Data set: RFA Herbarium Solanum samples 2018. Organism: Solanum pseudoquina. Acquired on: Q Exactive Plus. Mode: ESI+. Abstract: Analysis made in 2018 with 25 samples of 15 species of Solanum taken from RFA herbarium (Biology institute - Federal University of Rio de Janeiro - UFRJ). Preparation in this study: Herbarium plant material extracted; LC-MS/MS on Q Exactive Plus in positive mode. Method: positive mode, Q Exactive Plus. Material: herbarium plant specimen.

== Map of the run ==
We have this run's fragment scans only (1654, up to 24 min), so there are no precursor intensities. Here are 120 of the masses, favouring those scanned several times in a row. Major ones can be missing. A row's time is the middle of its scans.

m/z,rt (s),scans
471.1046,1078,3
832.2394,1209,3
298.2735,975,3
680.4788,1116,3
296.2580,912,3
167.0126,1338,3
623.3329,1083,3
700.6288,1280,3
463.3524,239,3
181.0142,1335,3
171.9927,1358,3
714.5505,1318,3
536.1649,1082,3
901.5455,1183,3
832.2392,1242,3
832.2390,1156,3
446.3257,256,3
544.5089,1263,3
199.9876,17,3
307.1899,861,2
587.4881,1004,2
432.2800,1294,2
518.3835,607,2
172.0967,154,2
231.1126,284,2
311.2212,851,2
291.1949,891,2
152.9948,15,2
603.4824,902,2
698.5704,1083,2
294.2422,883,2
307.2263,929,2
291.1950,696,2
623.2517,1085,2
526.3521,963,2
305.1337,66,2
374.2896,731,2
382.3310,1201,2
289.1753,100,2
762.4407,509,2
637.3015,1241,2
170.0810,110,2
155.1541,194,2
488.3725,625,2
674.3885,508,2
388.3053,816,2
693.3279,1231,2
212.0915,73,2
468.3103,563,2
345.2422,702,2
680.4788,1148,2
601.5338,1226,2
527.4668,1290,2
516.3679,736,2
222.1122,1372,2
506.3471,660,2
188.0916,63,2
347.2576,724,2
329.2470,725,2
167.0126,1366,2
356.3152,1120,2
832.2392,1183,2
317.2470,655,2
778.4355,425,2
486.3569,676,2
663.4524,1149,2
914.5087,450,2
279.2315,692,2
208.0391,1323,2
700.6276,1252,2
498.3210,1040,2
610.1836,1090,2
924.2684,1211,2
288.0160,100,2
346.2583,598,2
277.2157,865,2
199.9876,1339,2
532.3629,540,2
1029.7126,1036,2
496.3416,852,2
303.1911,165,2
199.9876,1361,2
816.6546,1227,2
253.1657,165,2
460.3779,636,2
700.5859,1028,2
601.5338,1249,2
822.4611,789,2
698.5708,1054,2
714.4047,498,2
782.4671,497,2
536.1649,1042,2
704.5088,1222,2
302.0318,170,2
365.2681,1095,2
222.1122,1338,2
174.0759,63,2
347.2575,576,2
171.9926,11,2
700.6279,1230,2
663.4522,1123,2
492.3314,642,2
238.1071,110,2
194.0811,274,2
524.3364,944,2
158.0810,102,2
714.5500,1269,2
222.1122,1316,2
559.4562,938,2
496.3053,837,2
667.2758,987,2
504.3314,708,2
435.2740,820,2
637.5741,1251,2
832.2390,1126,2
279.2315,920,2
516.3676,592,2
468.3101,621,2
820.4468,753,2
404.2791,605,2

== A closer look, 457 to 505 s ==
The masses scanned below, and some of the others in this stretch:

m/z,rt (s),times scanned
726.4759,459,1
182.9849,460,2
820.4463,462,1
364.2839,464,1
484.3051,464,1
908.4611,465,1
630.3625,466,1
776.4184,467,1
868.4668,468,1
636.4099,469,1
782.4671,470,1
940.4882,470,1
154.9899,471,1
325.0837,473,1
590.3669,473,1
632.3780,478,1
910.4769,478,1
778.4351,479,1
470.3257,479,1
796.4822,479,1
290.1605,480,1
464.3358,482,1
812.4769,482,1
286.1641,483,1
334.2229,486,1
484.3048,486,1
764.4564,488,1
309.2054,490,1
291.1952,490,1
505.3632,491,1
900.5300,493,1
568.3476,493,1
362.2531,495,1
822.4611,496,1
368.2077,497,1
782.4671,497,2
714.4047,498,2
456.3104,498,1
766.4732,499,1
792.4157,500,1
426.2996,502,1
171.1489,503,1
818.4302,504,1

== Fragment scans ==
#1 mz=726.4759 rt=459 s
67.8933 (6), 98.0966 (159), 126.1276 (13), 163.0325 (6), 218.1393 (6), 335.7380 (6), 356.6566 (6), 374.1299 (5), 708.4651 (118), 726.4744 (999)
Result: Mass differences fit H2O to 708.4651. Small ions: 126.1276 C8H16N+, 98.0966 C6H12N+. Formula: undetermined. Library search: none.

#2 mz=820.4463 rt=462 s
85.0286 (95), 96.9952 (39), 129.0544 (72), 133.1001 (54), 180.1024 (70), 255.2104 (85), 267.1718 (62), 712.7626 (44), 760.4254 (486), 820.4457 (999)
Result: Mass differences fit C2H4O2 to 760.4254. Small ions: 129.0544 C6H9O3+, 85.0286 C4H5O2+. Formula: undetermined. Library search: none.

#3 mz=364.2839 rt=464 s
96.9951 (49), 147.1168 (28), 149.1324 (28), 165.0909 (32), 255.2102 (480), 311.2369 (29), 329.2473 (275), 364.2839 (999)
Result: Composition C22H38NO3+; not identified further.
Annotated peaks:
  m/z 364.2839 precursor
  m/z 329.2473 C22H33O2+ loss of H2O + NH3
  m/z 311.2369 C22H31O+ loss of 2 H2O + NH3
  m/z 255.2102 C19H27+
  m/z 165.0909 C10H13O2+
  m/z 149.1324 C11H17+
  m/z 147.1168 C11H15+

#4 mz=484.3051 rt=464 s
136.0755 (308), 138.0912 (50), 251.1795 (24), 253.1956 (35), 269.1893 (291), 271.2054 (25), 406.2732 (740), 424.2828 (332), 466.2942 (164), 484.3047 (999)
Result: Composition C29H42NO5+; not identified further.
Annotated peaks:
  m/z 484.3047 precursor
  m/z 466.2942 C29H40NO4+ loss of H2O
  m/z 406.2732 C27H36NO2+ loss of C2H6O3
  m/z 269.1893 C19H25O+
  m/z 253.1956 C19H25+
  m/z 138.0912 C8H12NO+
  m/z 136.0755 C8H10NO+

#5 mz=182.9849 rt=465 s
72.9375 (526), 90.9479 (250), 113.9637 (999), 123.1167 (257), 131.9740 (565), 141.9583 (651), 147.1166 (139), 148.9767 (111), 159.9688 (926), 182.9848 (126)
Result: Reads as inorganic or metal-containing ion.

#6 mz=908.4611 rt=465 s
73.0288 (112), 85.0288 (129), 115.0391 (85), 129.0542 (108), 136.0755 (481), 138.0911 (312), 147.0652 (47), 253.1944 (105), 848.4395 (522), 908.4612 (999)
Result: Mass differences fit C2H4O2 to 848.4395. Small ions: 147.0652 C6H11O4+, 138.0911 C8H12NO+, 136.0755 C8H10NO+, 129.0542 C6H9O3+, 115.0391 C5H7O3+, 85.0288 C4H5O2+. Possible markers: 136.0755 (tyrosine immonium). Formula: undetermined. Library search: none.

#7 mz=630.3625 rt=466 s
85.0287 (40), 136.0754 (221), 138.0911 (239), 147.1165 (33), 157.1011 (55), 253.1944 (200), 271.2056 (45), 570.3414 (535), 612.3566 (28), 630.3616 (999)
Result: Likely formula C35H51NO9 ([M+H]+, ion C35H52NO9+).
Annotated peaks:
  m/z 630.3616 precursor
  m/z 570.3414 C33H48NO7+ loss of C2H4O2
  m/z 271.2056 C19H27O+
  m/z 253.1944 C19H25+
  m/z 157.1011 C12H13+
  m/z 147.1165 C11H15+
  m/z 138.0911 C8H12NO+
  m/z 136.0754 C8H10NO+
  m/z 85.0287 C4H5O2+

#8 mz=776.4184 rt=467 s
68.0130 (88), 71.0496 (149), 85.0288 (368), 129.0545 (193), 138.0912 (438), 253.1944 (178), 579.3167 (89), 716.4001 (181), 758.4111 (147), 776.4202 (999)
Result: Small ions: 138.0912 C8H12NO+, 129.0545 C6H9O3+, 85.0288 C4H5O2+, 68.0130 C3H2NO+. Formula: undetermined. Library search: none.

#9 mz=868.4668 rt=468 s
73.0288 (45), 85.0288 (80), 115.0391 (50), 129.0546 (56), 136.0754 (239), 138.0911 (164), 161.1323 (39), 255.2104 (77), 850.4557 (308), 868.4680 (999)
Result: Mass differences fit H2O to 850.4557. Small ions: 161.1323 C12H17+, 138.0911 C8H12NO+, 136.0754 C8H10NO+, 129.0546 C6H9O3+, 115.0391 C5H7O3+, 85.0288 C4H5O2+, 73.0288 C3H5O2+. Possible markers: 136.0754 (tyrosine immonium). Formula: undetermined. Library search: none.

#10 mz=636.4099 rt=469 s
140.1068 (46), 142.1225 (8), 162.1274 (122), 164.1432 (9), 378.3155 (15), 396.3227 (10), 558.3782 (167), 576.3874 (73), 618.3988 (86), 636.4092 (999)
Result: Likely formula C35H57NO9 ([M+H]+, ion C35H58NO9+). Likely class: Steroids and steroid derivatives.
Annotated peaks:
  m/z 636.4092 precursor
  m/z 618.3988 C35H56NO8+ loss of H2O
  m/z 576.3874 C33H54NO7+ loss of C2H4O2
  m/z 558.3782 C33H52NO6+ loss of C2H6O3
  m/z 378.3155 C27H40N+
  m/z 164.1432 C11H18N+
  m/z 162.1274 C11H16N+
  m/z 142.1225 C8H16NO+
  m/z 140.1068 C8H14NO+

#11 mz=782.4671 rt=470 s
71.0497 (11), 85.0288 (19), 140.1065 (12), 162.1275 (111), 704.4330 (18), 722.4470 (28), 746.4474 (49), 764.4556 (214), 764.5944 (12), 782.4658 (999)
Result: Best ion formula, uncertain: C41H68NO13+.
Annotated peaks:
  m/z 782.4658 precursor
  m/z 764.4556 C41H66NO12+ loss of H2O
  m/z 746.4474 C41H64NO11+ loss of 2 H2O
  m/z 722.4470 C39H64NO11+ loss of C2H4O2
  m/z 162.1275 C11H16N+
  m/z 140.1065 C8H14NO+
  m/z 85.0288 C4H5O2+
  m/z 71.0497 C4H7O+
Structure candidates for C41H67NO13 [M+H]+, most likely first:
  Tetrafibricin, CC(C(=O)CC(O)CC(O)CC(O)C=CCC(O)CC(O)CC(O)CC(O)C=CCC(O)C=CCC(O)CCCN)C(O)CC=CC=CC=CC=CC(=O)O: 16%
  something else: 84%

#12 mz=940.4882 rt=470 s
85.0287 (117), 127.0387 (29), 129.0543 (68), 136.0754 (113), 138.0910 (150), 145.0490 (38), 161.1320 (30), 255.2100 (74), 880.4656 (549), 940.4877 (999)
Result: Mass differences fit C2H4O2 to 880.4656. Small ions: 161.1320 C12H17+, 138.0910 C8H12NO+, 136.0754 C8H10NO+, 129.0543 C6H9O3+, 127.0387 C6H7O3+, 85.0287 C4H5O2+. Possible markers: 136.0754 (tyrosine immonium). Formula: undetermined. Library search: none.

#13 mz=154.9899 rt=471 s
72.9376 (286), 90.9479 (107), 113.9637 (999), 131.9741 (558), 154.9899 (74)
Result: Reads as inorganic or metal-containing ion.

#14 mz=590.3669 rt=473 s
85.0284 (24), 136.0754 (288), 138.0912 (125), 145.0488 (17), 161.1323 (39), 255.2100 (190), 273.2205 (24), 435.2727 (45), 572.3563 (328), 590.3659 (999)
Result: Best ion formula, uncertain: C33H52NO8+.
Annotated peaks:
  m/z 590.3659 precursor
  m/z 572.3563 C33H50NO7+ loss of H2O
  m/z 435.2727 C25H39O6+
  m/z 273.2205 C19H29O+
  m/z 255.2100 C19H27+
  m/z 161.1323 C12H17+
  m/z 145.0488 C6H9O4+
  m/z 138.0912 C8H12NO+
  m/z 136.0754 C8H10NO+
  m/z 85.0284 C4H5O2+

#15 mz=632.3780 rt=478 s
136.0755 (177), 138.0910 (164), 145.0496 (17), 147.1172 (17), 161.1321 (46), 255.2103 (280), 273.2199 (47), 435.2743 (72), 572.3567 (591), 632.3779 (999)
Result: Mass differences fit C2H4O2 to 572.3567. Ranked ion formulas (unconfirmed): C35H54NO9+ 0.74. Under C35H54NO9+: assigned ions: 572.3567 C33H50NO7+, 435.2743 C25H39O6+, 255.2103 C19H27+, 161.1321 C12H17+. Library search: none.

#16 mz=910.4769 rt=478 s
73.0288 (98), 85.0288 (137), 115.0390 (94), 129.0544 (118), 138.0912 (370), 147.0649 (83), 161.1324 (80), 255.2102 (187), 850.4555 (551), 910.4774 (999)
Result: Mass differences fit C2H4O2 to 850.4555. Small ions: 161.1324 C12H17+, 147.0649 C6H11O4+, 138.0912 C8H12NO+, 129.0544 C6H9O3+, 115.0390 C5H7O3+. Formula: undetermined. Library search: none.

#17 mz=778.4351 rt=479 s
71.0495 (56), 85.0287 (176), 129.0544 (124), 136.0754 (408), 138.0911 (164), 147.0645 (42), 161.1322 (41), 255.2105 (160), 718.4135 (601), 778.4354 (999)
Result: Mass differences fit C2H4O2 to 718.4135. Small ions: 161.1322 C12H17+, 138.0911 C8H12NO+, 136.0754 C8H10NO+, 129.0544 C6H9O3+, 85.0287 C4H5O2+, 71.0495 C4H7O+. Possible markers: 136.0754 (tyrosine immonium). Formula: undetermined. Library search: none.

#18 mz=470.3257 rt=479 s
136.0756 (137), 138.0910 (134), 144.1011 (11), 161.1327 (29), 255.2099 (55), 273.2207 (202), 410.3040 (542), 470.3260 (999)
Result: Likely formula C29H43NO4 ([M+H]+, ion C29H44NO4+). Likely class: Steroids and steroid derivatives.
Annotated peaks:
  m/z 470.3260 precursor
  m/z 410.3040 C27H40NO2+ loss of C2H4O2
  m/z 273.2207 C19H29O+
  m/z 255.2099 C19H27+
  m/z 161.1327 C12H17+
  m/z 138.0910 C8H12NO+
  m/z 136.0756 C8H10NO+
Structure candidates for C29H43NO4 [M+H]+, most likely first:
  CC(=O)OC1CC2C3CCC4CC(O)CCC4(C)C3CCC2(C)C1C(C)c1ncc(C)cc1O (in silico): 17%
  CC(=O)OC1CC2C3CC=C4CC(O)CCC4(C)C3CCC2(C)C1C(C)C1=NCC(C)C(=O)C1: 5%
  something else: 78%

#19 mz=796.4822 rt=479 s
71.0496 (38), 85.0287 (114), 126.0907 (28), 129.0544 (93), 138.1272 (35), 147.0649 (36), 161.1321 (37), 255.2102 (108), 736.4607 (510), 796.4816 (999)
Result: Mass differences fit C2H4O2 to 736.4607. Small ions: 161.1321 C12H17+, 147.0649 C6H11O4+, 138.1272 C9H16N+, 129.0544 C6H9O3+, 126.0907 C7H12NO+, 85.0287 C4H5O2+. Formula: undetermined. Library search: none.

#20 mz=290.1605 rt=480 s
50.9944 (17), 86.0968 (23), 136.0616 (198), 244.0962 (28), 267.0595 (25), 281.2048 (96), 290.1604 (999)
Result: Small ions: 136.0616 C5H6N5+, 86.0968 C5H12N+. Possible markers: 136.0616 (protonated adenine). Formula: undetermined. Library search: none.

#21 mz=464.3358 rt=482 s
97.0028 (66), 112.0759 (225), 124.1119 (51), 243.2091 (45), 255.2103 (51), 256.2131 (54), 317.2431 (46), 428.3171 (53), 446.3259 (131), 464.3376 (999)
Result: Best ion formula, uncertain: C27H46NO5+. Likely class: Steroids and steroid derivatives.
Annotated peaks:
  m/z 464.3376 precursor
  m/z 446.3259 C27H44NO4+ loss of H2O
  m/z 255.2103 C19H27+
  m/z 124.1119 C8H14N+
  m/z 112.0759 C6H10NO+
Structure candidates for C27H45NO5 [M+H]+, most likely first:
  CC1CCC2N(C1)CC1C(C(O)CC3(O)C1CC1C3CC(O)C3CC(O)CCC31C)C2(C)O: 14%
  something else: 86%

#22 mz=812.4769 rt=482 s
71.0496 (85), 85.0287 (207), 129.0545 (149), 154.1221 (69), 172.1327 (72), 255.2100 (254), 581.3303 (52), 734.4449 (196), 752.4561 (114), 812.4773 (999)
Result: Best ion formula, uncertain: C42H70NO14+.
Annotated peaks:
  m/z 812.4773 precursor
  m/z 752.4561 C40H66NO12+ loss of C2H4O2
  m/z 734.4449 C40H64NO11+ loss of C2H6O3
  m/z 581.3303 C31H49O10+
  m/z 255.2100 C19H27+
  m/z 172.1327 C9H18NO2+
  m/z 154.1221 C9H16NO+
  m/z 129.0545 C6H9O3+
  m/z 85.0287 C4H5O2+
  m/z 71.0496 C4H7O+

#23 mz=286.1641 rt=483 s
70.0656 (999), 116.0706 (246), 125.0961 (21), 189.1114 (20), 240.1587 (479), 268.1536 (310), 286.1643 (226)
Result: Likely formula C14H23NO5 ([M+H]+, ion C14H24NO5+). Likely class: Carboxylic acids and derivatives.
Annotated peaks:
  m/z 286.1643 precursor
  m/z 268.1536 C14H22NO4+ loss of H2O
  m/z 240.1587 C13H22NO3+ loss of CH2O2
  m/z 116.0706 C5H10NO2+
  m/z 70.0656 C4H8N+
Structure candidates for C14H23NO5 [M+H]+, most likely first:
  1-(8-carboxyoctanoyl)pyrrolidine-2-carboxylic acid, O=C(O)CCCCCCCC(=O)N1CCCC1C(=O)O (in silico): 17%
  something else: 83%

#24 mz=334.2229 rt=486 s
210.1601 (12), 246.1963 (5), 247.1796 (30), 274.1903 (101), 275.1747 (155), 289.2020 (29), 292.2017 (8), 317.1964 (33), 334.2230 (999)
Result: Best ion formula, uncertain: C17H28N5O2+.
Annotated peaks:
  m/z 334.2230 precursor
  m/z 317.1964 C17H25N4O2+ loss of NH3
  m/z 292.2017 C16H26N3O2+ loss of CH2N2
  m/z 289.2020 C16H25N4O+ loss of CH3NO
  m/z 275.1747 C16H23N2O2+ loss of CH5N3
  m/z 274.1903 C16H24N3O+ loss of CH4N2O
  m/z 247.1796 C15H23N2O+ loss of C2H5N3O
  m/z 210.1601 C11H20N3O+

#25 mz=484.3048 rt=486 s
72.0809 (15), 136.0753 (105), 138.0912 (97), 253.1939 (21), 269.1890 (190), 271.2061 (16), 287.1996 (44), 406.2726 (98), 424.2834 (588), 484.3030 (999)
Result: Composition C29H42NO5+; not identified further.
Annotated peaks:
  m/z 484.3030 precursor
  m/z 424.2834 C27H38NO3+ loss of C2H4O2
  m/z 406.2726 C27H36NO2+ loss of C2H6O3
  m/z 287.1996 C19H27O2+
  m/z 269.1890 C19H25O+
  m/z 138.0912 C8H12NO+
  m/z 136.0753 C8H10NO+

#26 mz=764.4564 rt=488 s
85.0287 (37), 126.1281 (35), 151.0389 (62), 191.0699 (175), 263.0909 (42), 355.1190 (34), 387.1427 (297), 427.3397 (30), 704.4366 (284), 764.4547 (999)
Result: Best ion formula, uncertain: C41H66NO12+.
Annotated peaks:
  m/z 764.4547 precursor
  m/z 704.4366 C39H62NO10+ loss of C2H4O2
  m/z 387.1427 C21H23O7+
  m/z 355.1190 C23H17NO3+•
  m/z 263.0909 C14H15O5+
  m/z 191.0699 C11H11O3+
  m/z 151.0389 C8H7O3+
  m/z 126.1281 C8H16N+
  m/z 85.0287 C4H5O2+

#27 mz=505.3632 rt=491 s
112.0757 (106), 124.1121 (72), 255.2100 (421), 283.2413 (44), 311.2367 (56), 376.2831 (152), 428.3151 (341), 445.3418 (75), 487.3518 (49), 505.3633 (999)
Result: Composition C29H49N2O5+; not identified further. Likely class: Steroids and steroid derivatives.
Annotated peaks:
  m/z 505.3633 precursor
  m/z 487.3518 C29H47N2O4+ loss of H2O
  m/z 445.3418 C27H45N2O3+ loss of C2H4O2
  m/z 428.3151 C27H42NO3+ loss of C2H7NO2
  m/z 376.2831 C23H38NO3+
  m/z 311.2367 C22H31O+
  m/z 283.2413 C21H31+
  m/z 255.2100 C19H27+
  m/z 124.1121 C8H14N+
  m/z 112.0757 C6H10NO+

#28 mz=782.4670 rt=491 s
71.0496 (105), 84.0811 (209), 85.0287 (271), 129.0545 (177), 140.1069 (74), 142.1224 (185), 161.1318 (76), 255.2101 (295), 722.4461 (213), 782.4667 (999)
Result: Likely formula C41H67NO13 ([M+H]+, ion C41H68NO13+). Likely class: Steroids and steroid derivatives.
Annotated peaks:
  m/z 782.4667 precursor
  m/z 722.4461 C39H64NO11+ loss of C2H4O2
  m/z 255.2101 C19H27+
  m/z 161.1318 C12H17+
  m/z 142.1224 C8H16NO+
  m/z 140.1069 C8H14NO+
  m/z 129.0545 C6H9O3+
  m/z 85.0287 C4H5O2+
  m/z 84.0811 C5H10N+
  m/z 71.0496 C4H7O+

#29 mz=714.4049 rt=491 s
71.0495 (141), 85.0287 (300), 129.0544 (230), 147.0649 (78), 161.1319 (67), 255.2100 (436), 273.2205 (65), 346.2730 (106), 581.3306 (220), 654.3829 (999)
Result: Best ion formula, uncertain: C36H60NO13+.
Annotated peaks:
  m/z 654.3829 C34H56NO11+ loss of C2H4O2
  m/z 581.3306 C31H49O10+
  m/z 346.2730 C22H36NO2+
  m/z 273.2205 C19H29O+
  m/z 255.2100 C19H27+
  m/z 161.1319 C12H17+
  m/z 147.0649 C6H11O4+
  m/z 129.0544 C6H9O3+
  m/z 85.0287 C4H5O2+
  m/z 71.0495 C4H7O+

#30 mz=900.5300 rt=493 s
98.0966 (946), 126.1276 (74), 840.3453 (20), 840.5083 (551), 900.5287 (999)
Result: Mass differences fit C2H4O2 to 840.5083. Small ions: 126.1276 C8H16N+, 98.0966 C6H12N+. Formula: undetermined. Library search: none.

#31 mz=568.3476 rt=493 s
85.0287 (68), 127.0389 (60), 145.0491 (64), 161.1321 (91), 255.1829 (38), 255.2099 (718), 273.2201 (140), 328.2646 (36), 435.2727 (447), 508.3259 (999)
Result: Best ion formula, uncertain: C30H50NO9+.
Annotated peaks:
  m/z 508.3259 C28H46NO7+ loss of C2H4O2
  m/z 435.2727 C25H39O6+
  m/z 273.2201 C19H29O+
  m/z 255.2099 C19H27+
  m/z 161.1321 C12H17+
  m/z 145.0491 C6H9O4+
  m/z 127.0389 C6H7O3+
  m/z 85.0287 C4H5O2+

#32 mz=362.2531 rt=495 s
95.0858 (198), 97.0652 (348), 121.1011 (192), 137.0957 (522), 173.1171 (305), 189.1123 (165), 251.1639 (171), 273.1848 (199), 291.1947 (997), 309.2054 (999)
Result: Likely formula C18H32O6 ([M+NH4]+, ion C18H36NO6+). A better scan would help confirm this.
Annotated peaks:
  m/z 309.2054 C18H29O4+ loss of 2 H2O + NH3
  m/z 291.1947 C18H27O3+
  m/z 273.1848 C18H25O2+
  m/z 251.1639 C15H23O3+
  m/z 189.1123 C9H17O4+
  m/z 173.1171 C9H17O3+
  m/z 137.0957 C9H13O+
  m/z 121.1011 C9H13+
  m/z 97.0652 C6H9O+
  m/z 95.0858 C7H11+

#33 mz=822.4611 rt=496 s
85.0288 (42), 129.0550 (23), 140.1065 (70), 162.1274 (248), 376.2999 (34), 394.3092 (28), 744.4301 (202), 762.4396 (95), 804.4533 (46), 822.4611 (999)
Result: Mass differences fit C2H4O2 to 762.4396. Small ions: 162.1274 C11H16N+, 140.1065 C8H14NO+, 85.0288 C4H5O2+. Formula: undetermined. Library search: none.

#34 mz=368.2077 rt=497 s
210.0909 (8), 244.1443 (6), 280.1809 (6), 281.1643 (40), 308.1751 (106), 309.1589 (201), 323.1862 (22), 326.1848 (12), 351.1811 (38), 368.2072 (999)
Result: Likely formula C20H25N5O2 ([M+H]+, ion C20H26N5O2+).
Annotated peaks:
  m/z 368.2072 precursor
  m/z 351.1811 C20H23N4O2+ loss of NH3
  m/z 323.1862 C19H23N4O+ loss of CH3NO
  m/z 309.1589 C19H21N2O2+ loss of CH5N3
  m/z 308.1751 C19H22N3O+ loss of CH4N2O
  m/z 281.1643 C18H21N2O+ loss of C2H5N3O

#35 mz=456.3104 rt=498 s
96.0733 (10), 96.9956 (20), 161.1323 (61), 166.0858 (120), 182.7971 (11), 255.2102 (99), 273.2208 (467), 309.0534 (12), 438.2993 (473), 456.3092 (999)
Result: Likely formula C28H41NO4 ([M+H]+, ion C28H42NO4+). Likely class: Steroids and steroid derivatives.
Annotated peaks:
  m/z 456.3092 precursor
  m/z 438.2993 C28H40NO3+ loss of H2O
  m/z 273.2208 C19H29O+
  m/z 255.2102 C19H27+
  m/z 166.0858 C9H12NO2+
  m/z 161.1323 C12H17+
Structure candidates for C28H41NO4 [M+H]+, most likely first:
  CN(CC(O)c1ccc(O)c(O)c1)C1CCC2C3CC=C4CC(O)CCC4(C)C3CCC21C: 34%
  something else: 66%

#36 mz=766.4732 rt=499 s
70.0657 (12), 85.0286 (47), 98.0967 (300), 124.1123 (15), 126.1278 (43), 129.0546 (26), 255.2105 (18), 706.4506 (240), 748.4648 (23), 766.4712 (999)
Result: Likely formula C41H67NO12 ([M+H]+, ion C41H68NO12+). Likely class: Steroids and steroid derivatives.
Annotated peaks:
  m/z 766.4712 precursor
  m/z 706.4506 C39H64NO10+ loss of C2H4O2
  m/z 255.2105 C19H27+
  m/z 129.0546 C6H9O3+
  m/z 126.1278 C8H16N+
  m/z 124.1123 C8H14N+
  m/z 98.0967 C6H12N+
  m/z 85.0286 C4H5O2+
Structure candidates for C41H67NO12 [M+H]+, most likely first:
  CC(=O)OC1CC2C3CC=C4CC(OC5OC(CO)C(OC6OC(C)C(O)C(O)C6O)C(O)C5O)CCC4(C)C3CCC2(C)C1C(C)C1CCC(C)CN1 (in silico): 11%
  CC(=O)OC1CC2C3CC=C4CC(OC5OC(CO)C(O)C(O)C5OC5OC(C)C(O)C(O)C5O)CCC4(C)C3CCC2(C)C1C(C)C1CCC(C)CN1 (in silico): 4%
  CC(=O)OC12CC3C(C(C)C4CCC(C)CN43)C1(C)CCC1C2CCC2CC(OC3OC(CO)C(OC4OC(C)C(O)C(O)C4O)C(O)C3O)CCC21C (in silico): 3%
  something else: 82%

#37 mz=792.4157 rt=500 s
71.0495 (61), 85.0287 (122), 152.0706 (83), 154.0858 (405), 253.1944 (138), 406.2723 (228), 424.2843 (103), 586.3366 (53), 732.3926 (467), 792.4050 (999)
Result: Small ions: 154.0858 C8H12NO2+, 152.0706 C8H10NO2+, 85.0287 C4H5O2+, 71.0495 C4H7O+. Formula: undetermined. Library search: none.

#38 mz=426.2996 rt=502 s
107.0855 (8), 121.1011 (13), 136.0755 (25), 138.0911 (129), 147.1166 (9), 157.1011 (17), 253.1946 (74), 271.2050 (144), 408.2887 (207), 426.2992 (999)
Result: Composition C27H40NO3+; not identified further. Likely class: Steroids and steroid derivatives.
Annotated peaks:
  m/z 426.2992 precursor
  m/z 408.2887 C27H38NO2+ loss of H2O
  m/z 271.2050 C19H27O+
  m/z 253.1946 C19H25+
  m/z 157.1011 C12H13+
  m/z 147.1166 C11H15+
  m/z 138.0911 C8H12NO+
  m/z 136.0755 C8H10NO+
  m/z 121.1011 C9H13+

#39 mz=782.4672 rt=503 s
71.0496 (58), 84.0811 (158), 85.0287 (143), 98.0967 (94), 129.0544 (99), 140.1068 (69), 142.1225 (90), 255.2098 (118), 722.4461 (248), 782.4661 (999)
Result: Likely formula C41H67NO13 ([M+H]+, ion C41H68NO13+). Likely class: Steroids and steroid derivatives.
Annotated peaks:
  m/z 782.4661 precursor
  m/z 722.4461 C39H64NO11+ loss of C2H4O2
  m/z 255.2098 C19H27+
  m/z 142.1225 C8H16NO+
  m/z 140.1068 C8H14NO+
  m/z 129.0544 C6H9O3+
  m/z 98.0967 C6H12N+
  m/z 85.0287 C4H5O2+
  m/z 84.0811 C5H10N+
  m/z 71.0496 C4H7O+

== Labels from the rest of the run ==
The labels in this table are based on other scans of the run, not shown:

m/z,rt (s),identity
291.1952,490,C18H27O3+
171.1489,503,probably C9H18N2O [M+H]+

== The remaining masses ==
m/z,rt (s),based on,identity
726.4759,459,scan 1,unknown
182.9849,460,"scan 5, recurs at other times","probably an inorganic or metal-containing ion (perhaps background, or a peak's tail)"
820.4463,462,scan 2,unknown
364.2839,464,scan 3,C22H38NO3+
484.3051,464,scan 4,C29H42NO5+
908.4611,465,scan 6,unknown
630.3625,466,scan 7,probably C35H51NO9 [M+H]+
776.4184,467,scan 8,unknown
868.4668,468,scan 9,unknown
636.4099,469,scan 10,probably C35H57NO9 [M+H]+
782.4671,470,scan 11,tentatively C41H68NO13+
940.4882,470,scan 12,unknown
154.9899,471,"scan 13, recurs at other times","probably an inorganic or metal-containing ion (perhaps background, or a peak's tail)"
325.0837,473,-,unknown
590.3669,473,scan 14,tentatively C33H52NO8+
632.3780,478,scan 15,unknown
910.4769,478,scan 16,unknown
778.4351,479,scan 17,unknown
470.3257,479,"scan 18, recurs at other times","probably C29H43NO4 [M+H]+ (perhaps background, or a peak's tail)"
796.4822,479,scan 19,unknown
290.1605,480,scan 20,unknown
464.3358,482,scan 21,tentatively C27H46NO5+
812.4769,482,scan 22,tentatively C42H70NO14+
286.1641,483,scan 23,probably C14H23NO5 [M+H]+
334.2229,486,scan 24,tentatively C17H28N5O2+
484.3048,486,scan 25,C29H42NO5+
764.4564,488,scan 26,tentatively C41H66NO12+
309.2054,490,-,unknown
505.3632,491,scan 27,C29H49N2O5+
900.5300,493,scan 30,unknown
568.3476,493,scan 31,tentatively C30H50NO9+
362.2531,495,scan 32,probably C18H32O6 [M+NH4]+
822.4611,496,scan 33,unknown
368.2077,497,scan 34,probably C20H25N5O2 [M+H]+
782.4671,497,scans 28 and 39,probably C41H67NO13 [M+H]+
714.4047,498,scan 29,tentatively C36H60NO13+
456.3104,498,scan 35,probably C28H41NO4 [M+H]+
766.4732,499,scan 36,probably C41H67NO12 [M+H]+
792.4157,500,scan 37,unknown
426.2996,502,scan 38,C27H40NO3+
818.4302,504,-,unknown